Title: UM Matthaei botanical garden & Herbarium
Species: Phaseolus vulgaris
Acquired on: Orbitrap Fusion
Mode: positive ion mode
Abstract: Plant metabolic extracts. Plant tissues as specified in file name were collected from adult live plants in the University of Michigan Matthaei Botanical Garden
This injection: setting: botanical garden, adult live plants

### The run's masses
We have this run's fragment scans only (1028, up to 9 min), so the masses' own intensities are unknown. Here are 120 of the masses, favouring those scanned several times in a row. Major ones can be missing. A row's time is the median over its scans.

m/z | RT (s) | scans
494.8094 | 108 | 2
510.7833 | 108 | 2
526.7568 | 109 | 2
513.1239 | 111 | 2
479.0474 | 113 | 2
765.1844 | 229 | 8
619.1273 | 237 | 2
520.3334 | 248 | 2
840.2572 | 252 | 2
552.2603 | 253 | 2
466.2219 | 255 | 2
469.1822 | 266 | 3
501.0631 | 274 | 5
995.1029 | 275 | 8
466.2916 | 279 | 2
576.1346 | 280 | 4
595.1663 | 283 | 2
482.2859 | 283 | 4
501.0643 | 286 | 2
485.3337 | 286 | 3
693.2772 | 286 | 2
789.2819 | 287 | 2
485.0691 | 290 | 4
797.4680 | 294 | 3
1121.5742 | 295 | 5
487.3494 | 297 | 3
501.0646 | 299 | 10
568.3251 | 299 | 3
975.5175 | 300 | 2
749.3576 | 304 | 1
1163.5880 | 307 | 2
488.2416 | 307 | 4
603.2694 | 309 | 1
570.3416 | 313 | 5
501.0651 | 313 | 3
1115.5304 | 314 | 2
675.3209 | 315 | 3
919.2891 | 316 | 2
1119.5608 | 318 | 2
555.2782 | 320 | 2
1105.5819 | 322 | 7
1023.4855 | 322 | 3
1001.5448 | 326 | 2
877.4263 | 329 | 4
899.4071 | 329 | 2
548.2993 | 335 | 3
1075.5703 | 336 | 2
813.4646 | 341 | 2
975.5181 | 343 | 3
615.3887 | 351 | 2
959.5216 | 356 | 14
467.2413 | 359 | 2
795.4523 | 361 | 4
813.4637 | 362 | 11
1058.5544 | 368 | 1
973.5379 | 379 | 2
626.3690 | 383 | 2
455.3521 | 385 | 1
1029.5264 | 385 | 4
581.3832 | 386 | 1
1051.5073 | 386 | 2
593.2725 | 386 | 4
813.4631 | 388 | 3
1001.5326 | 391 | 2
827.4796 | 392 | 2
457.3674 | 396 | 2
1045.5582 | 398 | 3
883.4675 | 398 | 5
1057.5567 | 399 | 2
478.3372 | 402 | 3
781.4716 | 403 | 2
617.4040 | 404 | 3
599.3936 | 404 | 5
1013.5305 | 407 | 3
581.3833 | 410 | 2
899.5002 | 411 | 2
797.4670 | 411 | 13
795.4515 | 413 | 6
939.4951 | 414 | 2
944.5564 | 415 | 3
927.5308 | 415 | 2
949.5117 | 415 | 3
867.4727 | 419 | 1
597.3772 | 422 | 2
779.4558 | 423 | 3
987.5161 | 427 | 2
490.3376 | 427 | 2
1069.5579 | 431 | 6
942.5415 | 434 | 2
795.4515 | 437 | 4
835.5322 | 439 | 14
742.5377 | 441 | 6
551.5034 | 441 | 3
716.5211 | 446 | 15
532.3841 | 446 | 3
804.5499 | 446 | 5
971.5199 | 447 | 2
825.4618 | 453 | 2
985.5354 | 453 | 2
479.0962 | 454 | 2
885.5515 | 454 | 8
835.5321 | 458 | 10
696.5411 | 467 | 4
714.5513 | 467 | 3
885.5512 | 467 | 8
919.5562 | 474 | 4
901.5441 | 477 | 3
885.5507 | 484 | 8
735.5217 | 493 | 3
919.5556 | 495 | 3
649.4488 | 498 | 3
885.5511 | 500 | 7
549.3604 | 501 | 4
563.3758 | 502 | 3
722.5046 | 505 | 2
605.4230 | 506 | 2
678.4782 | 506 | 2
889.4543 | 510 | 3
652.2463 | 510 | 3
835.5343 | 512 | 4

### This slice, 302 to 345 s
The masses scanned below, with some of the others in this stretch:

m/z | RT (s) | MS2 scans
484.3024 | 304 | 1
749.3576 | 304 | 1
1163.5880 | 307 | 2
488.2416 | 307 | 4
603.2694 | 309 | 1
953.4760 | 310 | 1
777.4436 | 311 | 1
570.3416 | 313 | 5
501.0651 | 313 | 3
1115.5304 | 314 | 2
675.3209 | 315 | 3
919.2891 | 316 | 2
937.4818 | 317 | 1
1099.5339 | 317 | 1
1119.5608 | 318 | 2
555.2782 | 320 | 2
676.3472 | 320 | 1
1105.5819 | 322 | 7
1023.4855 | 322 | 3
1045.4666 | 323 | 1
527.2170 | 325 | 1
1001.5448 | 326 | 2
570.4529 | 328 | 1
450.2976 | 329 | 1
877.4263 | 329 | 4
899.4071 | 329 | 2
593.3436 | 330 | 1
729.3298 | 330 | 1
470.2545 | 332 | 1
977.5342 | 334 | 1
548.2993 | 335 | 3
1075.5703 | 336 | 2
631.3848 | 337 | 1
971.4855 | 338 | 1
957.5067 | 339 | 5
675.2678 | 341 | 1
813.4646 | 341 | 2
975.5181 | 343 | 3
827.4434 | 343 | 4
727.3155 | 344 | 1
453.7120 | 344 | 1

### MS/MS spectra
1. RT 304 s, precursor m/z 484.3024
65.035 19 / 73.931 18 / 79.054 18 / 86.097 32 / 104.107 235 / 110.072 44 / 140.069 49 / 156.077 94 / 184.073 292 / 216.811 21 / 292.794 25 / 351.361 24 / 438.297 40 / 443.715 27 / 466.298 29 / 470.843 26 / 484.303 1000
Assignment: A weak lead: LPC 14:0;O, C22H46NO8P, [M+H]+.
Peaks: 484.303 = C22H47NO8P+ (precursor); 438.297 = C21H45NO6P+ (loss of CH2O2); 184.073 = C5H15NO4P+; 104.107 = C5H14NO+; 86.097 = C5H12N+; 79.054 = C6H7+

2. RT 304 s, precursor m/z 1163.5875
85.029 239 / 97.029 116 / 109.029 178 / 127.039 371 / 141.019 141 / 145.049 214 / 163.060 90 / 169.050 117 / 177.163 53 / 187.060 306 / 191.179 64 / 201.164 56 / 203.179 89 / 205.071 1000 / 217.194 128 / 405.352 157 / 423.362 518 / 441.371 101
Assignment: Ion C56H91O25+, likely [M+H]+ of C56H90O25; structure open.
Peaks: 441.371 = C30H49O2+; 423.362 = C30H47O+; 405.352 = C30H45+; 217.194 = C16H25+; 205.071 = C8H13O6+; 203.179 = C15H23+; 201.164 = C15H21+; 191.179 = C14H23+; 187.060 = C8H11O5+; 177.163 = C13H21+; 169.050 = C8H9O4+; 163.060 = C6H11O5+; 145.049 = C6H9O4+; 141.019 = C6H5O4+; 127.039 = C6H7O3+; 109.029 = C6H5O2+; 97.029 = C5H5O2+; 85.029 = C4H5O2+

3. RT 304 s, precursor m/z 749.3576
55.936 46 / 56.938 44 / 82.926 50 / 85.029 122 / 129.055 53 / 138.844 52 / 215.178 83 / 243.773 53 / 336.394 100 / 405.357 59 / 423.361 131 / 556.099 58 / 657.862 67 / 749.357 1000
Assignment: Tentative composition C33H58NaO17+. This ion alone may not settle the call.

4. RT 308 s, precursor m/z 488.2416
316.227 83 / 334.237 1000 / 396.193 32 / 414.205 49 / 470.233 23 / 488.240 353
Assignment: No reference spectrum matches. Tentative formulas, best first: C30H34NO5+, score 0.64; C22H38N3O7S+, score 0.08.

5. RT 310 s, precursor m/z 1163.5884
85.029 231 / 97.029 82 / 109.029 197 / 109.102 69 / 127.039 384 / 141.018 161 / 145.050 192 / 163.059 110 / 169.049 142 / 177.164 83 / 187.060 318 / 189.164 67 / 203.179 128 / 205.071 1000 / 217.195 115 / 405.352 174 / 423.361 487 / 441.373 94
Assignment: Ion formula C56H91O25+; adduct and structure open.
Peaks: 441.373 = C30H49O2+; 423.361 = C30H47O+; 405.352 = C30H45+; 217.195 = C16H25+; 205.071 = C8H13O6+; 203.179 = C15H23+; 189.164 = C14H21+; 187.060 = C8H11O5+; 177.164 = C13H21+; 169.049 = C8H9O4+; 163.059 = C6H11O5+; 145.050 = C6H9O4+; 141.018 = C6H5O4+; 127.039 = C6H7O3+; 109.102 = C8H13+; 109.029 = C6H5O2+; 97.029 = C5H5O2+; 85.029 = C4H5O2+

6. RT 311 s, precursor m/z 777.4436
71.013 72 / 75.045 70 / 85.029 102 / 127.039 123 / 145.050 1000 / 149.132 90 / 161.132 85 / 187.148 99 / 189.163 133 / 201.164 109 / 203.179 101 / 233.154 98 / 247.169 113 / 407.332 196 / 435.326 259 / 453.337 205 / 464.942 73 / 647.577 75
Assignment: Tentative composition C42H65O13+.
Peaks: 453.337 = C30H45O3+; 435.326 = C30H43O2+; 407.332 = C29H43O+; 247.169 = C16H23O2+; 233.154 = C15H21O2+; 203.179 = C15H23+; 201.164 = C15H21+; 189.163 = C14H21+; 187.148 = C14H19+; 161.132 = C12H17+; 149.132 = C11H17+; 145.050 = C6H9O4+; 127.039 = C6H7O3+; 85.029 = C4H5O2+; 75.045 = C3H7O2+; 71.013 = C3H3O2+

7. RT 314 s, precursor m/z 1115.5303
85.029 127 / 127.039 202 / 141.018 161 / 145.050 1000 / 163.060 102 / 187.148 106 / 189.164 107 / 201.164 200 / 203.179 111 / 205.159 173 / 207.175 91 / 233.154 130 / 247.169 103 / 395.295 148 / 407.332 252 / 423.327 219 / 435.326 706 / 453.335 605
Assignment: Ion formula C54H83O24+; adduct and structure open. This ion alone may not settle the call.
Peaks: 453.335 = C30H45O3+; 435.326 = C30H43O2+; 423.327 = C29H43O2+; 407.332 = C29H43O+; 395.295 = C27H39O2+; 247.169 = C16H23O2+; 233.154 = C15H21O2+; 207.175 = C14H23O+; 205.159 = C14H21O+; 203.179 = C15H23+; 201.164 = C15H21+; 189.164 = C14H21+; 187.148 = C14H19+; 163.060 = C6H11O5+; 145.050 = C6H9O4+; 141.018 = C6H5O4+; 127.039 = C6H7O3+; 85.029 = C4H5O2+

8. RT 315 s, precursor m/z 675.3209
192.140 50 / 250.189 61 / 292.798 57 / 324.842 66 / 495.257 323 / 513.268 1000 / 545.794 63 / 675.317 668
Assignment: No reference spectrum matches. No confident formula. Neutral losses: C6H10O5 to 513.268, C6H12O6 to 495.257.

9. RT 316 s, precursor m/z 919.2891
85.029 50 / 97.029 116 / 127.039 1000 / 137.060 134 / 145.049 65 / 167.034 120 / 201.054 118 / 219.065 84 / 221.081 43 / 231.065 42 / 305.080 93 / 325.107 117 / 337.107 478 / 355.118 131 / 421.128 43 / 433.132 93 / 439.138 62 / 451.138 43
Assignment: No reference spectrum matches. No confident formula. Low-mass fragments fit 127.039 C6H7O3+, 97.029 C5H5O2+.

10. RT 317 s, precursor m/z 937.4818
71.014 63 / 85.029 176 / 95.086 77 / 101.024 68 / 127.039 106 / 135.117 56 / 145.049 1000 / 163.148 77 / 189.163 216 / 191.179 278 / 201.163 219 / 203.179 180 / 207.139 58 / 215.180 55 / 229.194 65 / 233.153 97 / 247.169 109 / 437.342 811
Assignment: Tentative composition C48H73O18+.
Ranked candidates for C48H72O18 [M+H]+: CC1=C(O)C(=O)CC(OC2CC(C)(C)CC3C4=CCC5C6(C)CCC(OC7OC(C(=O)O)C(O)C(O)C7OC7OC(C(=O)O)C(O)C(O)C7O)C(C)(CO)C6CCC5(C)C4(C)CCC23C)O1: 0.14; other: 0.86
Peaks: 437.342 = C30H45O2+; 247.169 = C16H23O2+; 233.153 = C15H21O2+; 229.194 = C17H25+; 215.180 = C16H23+; 207.139 = C13H19O2+; 203.179 = C15H23+; 201.163 = C15H21+; 191.179 = C14H23+; 189.163 = C14H21+; 163.148 = C12H19+; 145.049 = C6H9O4+; 135.117 = C10H15+; 127.039 = C6H7O3+; 101.024 = C4H5O3+; 95.086 = C7H11+; 85.029 = C4H5O2+; 71.014 = C3H3O2+

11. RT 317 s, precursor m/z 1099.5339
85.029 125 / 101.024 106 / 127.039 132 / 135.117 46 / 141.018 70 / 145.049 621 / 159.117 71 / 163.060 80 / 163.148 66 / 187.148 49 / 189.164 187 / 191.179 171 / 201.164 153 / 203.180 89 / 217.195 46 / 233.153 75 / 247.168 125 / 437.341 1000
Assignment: Tentative composition C54H83O23+. Class: Prenol lipids.
Peaks: 437.341 = C30H45O2+; 247.168 = C16H23O2+; 233.153 = C15H21O2+; 217.195 = C16H25+; 203.180 = C15H23+; 201.164 = C15H21+; 191.179 = C14H23+; 189.164 = C14H21+; 187.148 = C14H19+; 163.148 = C12H19+; 163.060 = C6H11O5+; 159.117 = C12H15+; 145.049 = C6H9O4+; 141.018 = C6H5O4+; 135.117 = C10H15+; 127.039 = C6H7O3+; 101.024 = C4H5O3+; 85.029 = C4H5O2+

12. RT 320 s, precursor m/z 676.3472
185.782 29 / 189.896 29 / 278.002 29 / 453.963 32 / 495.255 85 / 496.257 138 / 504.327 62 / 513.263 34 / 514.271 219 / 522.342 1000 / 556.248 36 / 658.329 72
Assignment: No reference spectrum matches. Tentative formulas, best first: C39H50NO9+, score 0.39.

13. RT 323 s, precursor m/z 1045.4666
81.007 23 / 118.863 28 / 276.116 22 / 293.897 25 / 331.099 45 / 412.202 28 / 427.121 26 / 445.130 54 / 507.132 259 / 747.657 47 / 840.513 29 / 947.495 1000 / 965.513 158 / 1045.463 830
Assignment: Tentative composition C48H78NaO21S+. This ion alone may not settle the call.
Peaks: 1045.463 = C48H78NaO21S+ (precursor); 947.495 = C48H76NaO17+ (loss of H2O4S)

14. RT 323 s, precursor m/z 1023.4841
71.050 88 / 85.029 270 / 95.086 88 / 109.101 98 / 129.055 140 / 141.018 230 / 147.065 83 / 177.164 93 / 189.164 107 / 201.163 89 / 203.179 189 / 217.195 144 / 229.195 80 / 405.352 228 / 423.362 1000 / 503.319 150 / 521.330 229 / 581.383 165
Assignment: Ion C48H79O21S+, likely [M+H]+ of C48H78O21S; structure open.
Peaks: 581.383 = C36H53O6+; 503.319 = C30H47O4S+; 423.362 = C30H47O+; 405.352 = C30H45+; 229.195 = C17H25+; 217.195 = C16H25+; 203.179 = C15H23+; 201.163 = C15H21+; 189.164 = C14H21+; 177.164 = C13H21+; 147.065 = C6H11O4+; 141.018 = C6H5O4+; 129.055 = C6H9O3+; 109.101 = C8H13+; 95.086 = C7H11+; 85.029 = C4H5O2+; 71.050 = C4H7O+

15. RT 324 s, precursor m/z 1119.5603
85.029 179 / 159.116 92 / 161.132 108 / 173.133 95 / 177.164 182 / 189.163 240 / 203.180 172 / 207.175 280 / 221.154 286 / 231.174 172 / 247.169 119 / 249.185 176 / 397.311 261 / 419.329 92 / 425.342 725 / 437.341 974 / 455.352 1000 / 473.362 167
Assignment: Tentatively Lablaboside B, CC1OC(OC2C(OC3C(OC4CCC5(C)C(CCC6(C)C5CC=C5C7CC(C)(C)CCC7(C(=O)OC7OC(CO)C(O)C(O)C7O)CCC56C)C4(C)CO)OC(C(=O)O)C(O)C3O)OC(CO)C(O)C2O)C(O)C(O)C1O or a related isomer (C54H86O24, [M+H]+). Class: Prenol lipids.
Peaks: 473.362 = C30H49O4+; 455.352 = C30H47O3+; 437.341 = C30H45O2+; 425.342 = C29H45O2+; 419.329 = C30H43O+; 397.311 = C27H41O2+; 249.185 = C16H25O2+; 247.169 = C16H23O2+; 231.174 = C16H23O+; 221.154 = C14H21O2+; 207.175 = C14H23O+; 203.180 = C15H23+; 189.163 = C14H21+; 177.164 = C13H21+; 173.133 = C13H17+; 161.132 = C12H17+; 159.116 = C12H15+; 85.029 = C4H5O2+

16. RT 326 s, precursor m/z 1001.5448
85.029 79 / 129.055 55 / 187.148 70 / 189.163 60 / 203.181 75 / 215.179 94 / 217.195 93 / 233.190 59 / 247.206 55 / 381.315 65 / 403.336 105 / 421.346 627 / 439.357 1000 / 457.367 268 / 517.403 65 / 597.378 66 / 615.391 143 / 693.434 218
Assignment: Tentative composition C49H81N2O19+. This ion alone may not settle the call.
Peaks: 693.434 = C37H61N2O10+; 615.391 = C36H55O8+; 597.378 = C36H53O7+; 457.367 = C30H49O3+; 439.357 = C30H47O2+; 421.346 = C30H45O+; 403.336 = C30H43+; 381.315 = C27H41O+; 247.206 = C17H27O+; 233.190 = C16H25O+; 217.195 = C16H25+; 215.179 = C16H23+; 189.163 = C14H21+; 187.148 = C14H19+; 129.055 = C6H9O3+; 85.029 = C4H5O2+

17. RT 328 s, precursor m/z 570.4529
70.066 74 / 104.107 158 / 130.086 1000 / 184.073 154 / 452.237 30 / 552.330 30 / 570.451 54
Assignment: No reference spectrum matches. Tentative formulas, best first: C36H60NO4+, score 0.62. Assuming C36H60NO4+: fragments: 130.086 C6H12NO2+, 104.107 C5H14NO+, 70.066 C4H8N+.

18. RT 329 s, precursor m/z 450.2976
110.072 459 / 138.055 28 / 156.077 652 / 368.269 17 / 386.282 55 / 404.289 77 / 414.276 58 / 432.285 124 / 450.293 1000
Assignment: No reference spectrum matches. Tentative formulas, best first: C24H40N3O5+, score 0.38. Neutral losses: H2O to 432.285. Low-mass fragments fit 156.077 C6H10N3O2+.

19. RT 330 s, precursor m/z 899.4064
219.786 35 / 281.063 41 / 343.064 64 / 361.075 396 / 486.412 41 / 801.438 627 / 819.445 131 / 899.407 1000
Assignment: Ion C42H68NaO17S+, likely [M+Na]+ of C42H68O17S; structure open. This ion alone may not settle the call.
Peaks: 899.407 = C42H68NaO17S+ (precursor); 801.438 = C42H66NaO13+ (loss of H2O4S)

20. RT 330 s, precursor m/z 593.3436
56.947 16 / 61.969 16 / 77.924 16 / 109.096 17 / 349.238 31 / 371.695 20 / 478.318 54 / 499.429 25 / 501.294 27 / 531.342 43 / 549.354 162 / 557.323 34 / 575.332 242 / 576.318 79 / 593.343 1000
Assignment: Tentative composition C34H50NaO7+. This ion alone may not settle the call.
Peaks: 593.343 = C34H50NaO7+ (precursor); 575.332 = C34H48NaO6+ (loss of H2O); 549.354 = C33H50NaO5+ (loss of CO2); 531.342 = C33H48NaO4+ (loss of CH2O3); 349.238 = C21H33O4+

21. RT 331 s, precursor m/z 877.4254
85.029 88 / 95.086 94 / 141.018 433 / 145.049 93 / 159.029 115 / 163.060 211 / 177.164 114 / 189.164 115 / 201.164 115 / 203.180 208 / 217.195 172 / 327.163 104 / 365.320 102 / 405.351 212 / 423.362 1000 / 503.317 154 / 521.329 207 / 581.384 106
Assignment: Comes out with scan 19, and together they fit one molecule, C42H68O17S, as [M+Na]+ there and [M+H]+ here. The ion is then C42H69O17S+.
Peaks: 503.317 = C30H47O4S+; 423.362 = C30H47O+; 405.351 = C30H45+; 365.320 = C27H41+; 327.163 = C17H27O4S+; 217.195 = C16H25+; 203.180 = C15H23+; 201.164 = C15H21+; 189.164 = C14H21+; 177.164 = C13H21+; 163.060 = C6H11O5+; 159.029 = C6H7O5+; 145.049 = C6H9O4+; 141.018 = C6H5O4+; 95.086 = C7H11+; 85.029 = C4H5O2+

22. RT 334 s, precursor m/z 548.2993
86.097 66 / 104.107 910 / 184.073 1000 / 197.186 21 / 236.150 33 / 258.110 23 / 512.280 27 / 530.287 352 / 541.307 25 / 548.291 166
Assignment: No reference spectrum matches. Tentative formulas, best first: C33H42NO6+, score 0.79. Assuming C33H42NO6+: assigned ions: 530.287 C33H40NO5+, 104.107 C5H14NO+, 86.097 C5H12N+. Neutral losses: H2O to 530.287.

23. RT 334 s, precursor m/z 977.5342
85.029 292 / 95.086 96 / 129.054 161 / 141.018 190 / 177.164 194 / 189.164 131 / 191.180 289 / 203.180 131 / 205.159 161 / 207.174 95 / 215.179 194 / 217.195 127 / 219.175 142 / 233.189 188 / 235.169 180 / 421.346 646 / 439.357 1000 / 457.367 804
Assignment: Tentative composition C48H81O20+.
Peaks: 457.367 = C30H49O3+; 439.357 = C30H47O2+; 421.346 = C30H45O+; 235.169 = C15H23O2+; 233.189 = C16H25O+; 219.175 = C15H23O+; 217.195 = C16H25+; 215.179 = C16H23+; 207.174 = C14H23O+; 205.159 = C14H21O+; 203.180 = C15H23+; 191.180 = C14H23+; 189.164 = C14H21+; 177.164 = C13H21+; 141.018 = C6H5O4+; 129.054 = C6H9O3+; 95.086 = C7H11+; 85.029 = C4H5O2+

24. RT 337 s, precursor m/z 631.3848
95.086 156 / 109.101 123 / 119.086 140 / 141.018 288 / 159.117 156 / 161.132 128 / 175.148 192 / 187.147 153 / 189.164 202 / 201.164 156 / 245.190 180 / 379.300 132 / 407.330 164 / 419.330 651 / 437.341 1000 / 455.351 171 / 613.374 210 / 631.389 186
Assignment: Ion formula C36H55O9+; adduct and structure open.
Peaks: 631.389 = C36H55O9+ (precursor); 613.374 = C36H53O8+ (loss of H2O); 455.351 = C30H47O3+ (loss of C6H8O6); 437.341 = C30H45O2+ (loss of C6H10O7); 419.330 = C30H43O+; 407.330 = C29H43O+; 379.300 = C27H39O+; 245.190 = C17H25O+; 201.164 = C15H21+; 189.164 = C14H21+; 187.147 = C14H19+; 175.148 = C13H19+; 161.132 = C12H17+; 159.117 = C12H15+; 141.018 = C6H5O4+; 119.086 = C9H11+; 109.101 = C8H13+; 95.086 = C7H11+

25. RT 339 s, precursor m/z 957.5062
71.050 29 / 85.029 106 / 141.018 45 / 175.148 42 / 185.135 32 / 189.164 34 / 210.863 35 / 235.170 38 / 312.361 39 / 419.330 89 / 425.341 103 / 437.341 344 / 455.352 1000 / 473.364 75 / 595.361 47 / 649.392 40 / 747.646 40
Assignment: Ion C48H77O19+, likely [M+H]+ of C48H76O19; structure open.
Ranked candidates for C48H76O19 [M+H]+: CC1OC(OC2C(OC3C(OC4CCC5(C)C(CCC6(C)C5CC=C5C7CC(C)(C)CC(O)C7(C)CC(=O)C56C)C4(C)CO)OC(C(=O)O)C(O)C3O)OC(CO)C(O)C2O)C(O)C(O)C1O: 0.07; CC1OC(OC2C(OC3C(OC4CCC5(C)C(CCC6(C)C5C(=O)C=C5C7CC(C)(C)CC(O)C7(C)CCC56C)C4(C)CO)OC(C(=O)O)C(O)C3O)OC(CO)C(O)C2O)C(O)C(O)C1O: 0.04; other: 0.89
Peaks: 595.361 = C36H51O7+; 473.364 = C30H49O4+; 455.352 = C30H47O3+; 437.341 = C30H45O2+; 425.341 = C29H45O2+; 419.330 = C30H43O+; 175.148 = C13H19+; 141.018 = C6H5O4+; 85.029 = C4H5O2+

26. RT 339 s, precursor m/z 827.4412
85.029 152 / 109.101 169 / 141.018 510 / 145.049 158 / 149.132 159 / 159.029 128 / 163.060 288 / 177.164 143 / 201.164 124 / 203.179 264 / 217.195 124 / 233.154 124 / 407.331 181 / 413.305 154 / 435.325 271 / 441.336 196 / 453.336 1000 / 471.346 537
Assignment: Ion formula C42H67O16+; adduct and structure open.
Peaks: 471.346 = C30H47O4+; 453.336 = C30H45O3+; 441.336 = C29H45O3+; 435.325 = C30H43O2+; 413.305 = C27H41O3+; 407.331 = C29H43O+; 233.154 = C15H21O2+; 217.195 = C16H25+; 203.179 = C15H23+; 201.164 = C15H21+; 177.164 = C13H21+; 163.060 = C6H11O5+; 159.029 = C6H7O5+; 149.132 = C11H17+; 145.049 = C6H9O4+; 141.018 = C6H5O4+; 109.101 = C8H13+; 85.029 = C4H5O2+

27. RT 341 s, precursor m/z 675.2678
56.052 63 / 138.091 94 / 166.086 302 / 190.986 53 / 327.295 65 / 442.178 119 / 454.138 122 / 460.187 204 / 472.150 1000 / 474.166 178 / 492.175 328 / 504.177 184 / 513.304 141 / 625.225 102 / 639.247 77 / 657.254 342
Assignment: Ion C35H39N4O10+, likely [M+H]+ of C35H38N4O10; structure open. Class: Tetrapyrroles and derivatives.
Peaks: 657.254 = C35H37N4O9+ (loss of H2O); 639.247 = C35H35N4O8+ (loss of 2 H2O); 504.177 = C27H26N3O7+ (loss of C8H13NO3); 492.175 = C26H26N3O7+ (loss of C9H13NO3); 474.166 = C26H24N3O6+; 472.150 = C26H22N3O6+; 460.187 = C26H26N3O5+; 454.138 = C26H20N3O5+; 166.086 = C9H12NO2+; 138.091 = C8H12NO+

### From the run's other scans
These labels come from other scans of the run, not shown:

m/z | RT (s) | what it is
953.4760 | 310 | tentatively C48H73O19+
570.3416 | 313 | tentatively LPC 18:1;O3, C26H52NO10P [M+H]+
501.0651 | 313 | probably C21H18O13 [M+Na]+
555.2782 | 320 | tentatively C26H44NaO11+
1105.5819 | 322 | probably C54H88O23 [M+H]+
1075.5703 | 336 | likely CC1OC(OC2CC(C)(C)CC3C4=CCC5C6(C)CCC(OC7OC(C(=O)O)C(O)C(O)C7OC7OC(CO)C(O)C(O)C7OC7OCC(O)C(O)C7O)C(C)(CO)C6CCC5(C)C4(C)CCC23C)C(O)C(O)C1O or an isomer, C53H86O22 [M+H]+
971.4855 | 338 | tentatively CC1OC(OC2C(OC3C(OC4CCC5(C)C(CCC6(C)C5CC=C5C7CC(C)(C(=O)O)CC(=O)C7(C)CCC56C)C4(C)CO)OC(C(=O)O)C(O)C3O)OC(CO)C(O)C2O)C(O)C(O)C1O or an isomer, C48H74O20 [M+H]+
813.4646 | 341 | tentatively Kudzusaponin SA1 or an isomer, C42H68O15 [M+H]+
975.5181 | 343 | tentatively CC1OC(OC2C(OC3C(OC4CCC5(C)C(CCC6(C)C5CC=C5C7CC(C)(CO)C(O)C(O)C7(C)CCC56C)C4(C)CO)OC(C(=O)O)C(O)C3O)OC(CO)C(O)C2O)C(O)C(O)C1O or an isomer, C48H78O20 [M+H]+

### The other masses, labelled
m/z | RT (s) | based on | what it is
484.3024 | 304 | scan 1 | tentatively LPC 14:0;O, C22H46NO8P [M+H]+
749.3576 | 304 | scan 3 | tentatively C33H58NaO17+
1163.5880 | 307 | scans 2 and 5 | probably C56H90O25 [M+H]+
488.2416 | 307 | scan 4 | unassigned
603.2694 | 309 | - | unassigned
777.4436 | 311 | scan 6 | tentatively C42H65O13+
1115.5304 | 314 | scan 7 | probably C54H83O24+
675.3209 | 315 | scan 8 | unassigned
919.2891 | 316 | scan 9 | unassigned
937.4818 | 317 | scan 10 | tentatively C48H73O18+
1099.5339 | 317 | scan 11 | tentatively C54H83O23+
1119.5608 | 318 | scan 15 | tentatively Lablaboside B or an isomer, C54H86O24 [M+H]+
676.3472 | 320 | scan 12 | unassigned
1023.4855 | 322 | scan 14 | probably C48H78O21S [M+H]+
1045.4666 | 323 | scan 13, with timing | probably [M+Na]+ of the molecule that gives 1023.4855 (C48H78O21S)
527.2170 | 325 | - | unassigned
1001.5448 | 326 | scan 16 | tentatively C49H81N2O19+
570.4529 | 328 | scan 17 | unassigned
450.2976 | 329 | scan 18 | unassigned
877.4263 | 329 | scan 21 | probably C42H68O17S [M+H]+
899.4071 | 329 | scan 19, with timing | probably [M+Na]+ of the molecule that gives 877.4263 (C42H68O17S)
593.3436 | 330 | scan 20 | tentatively C34H50NaO7+
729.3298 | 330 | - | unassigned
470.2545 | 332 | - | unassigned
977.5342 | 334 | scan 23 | tentatively C48H81O20+
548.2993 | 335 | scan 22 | unassigned
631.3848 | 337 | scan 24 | C36H55O9+
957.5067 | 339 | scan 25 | probably C48H76O19 [M+H]+
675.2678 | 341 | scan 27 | probably C35H38N4O10 [M+H]+
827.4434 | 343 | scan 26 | C42H67O16+
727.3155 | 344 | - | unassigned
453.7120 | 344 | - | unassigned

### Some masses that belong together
- At 322 s, 2 masses probably come from one molecule, C48H78O21S: 1023.4855 [M+H]+ and 1045.4666 [M+Na]+.
- At 329 s, 2 masses probably come from one molecule, C42H68O17S: 877.4263 [M+H]+ and 899.4071 [M+Na]+.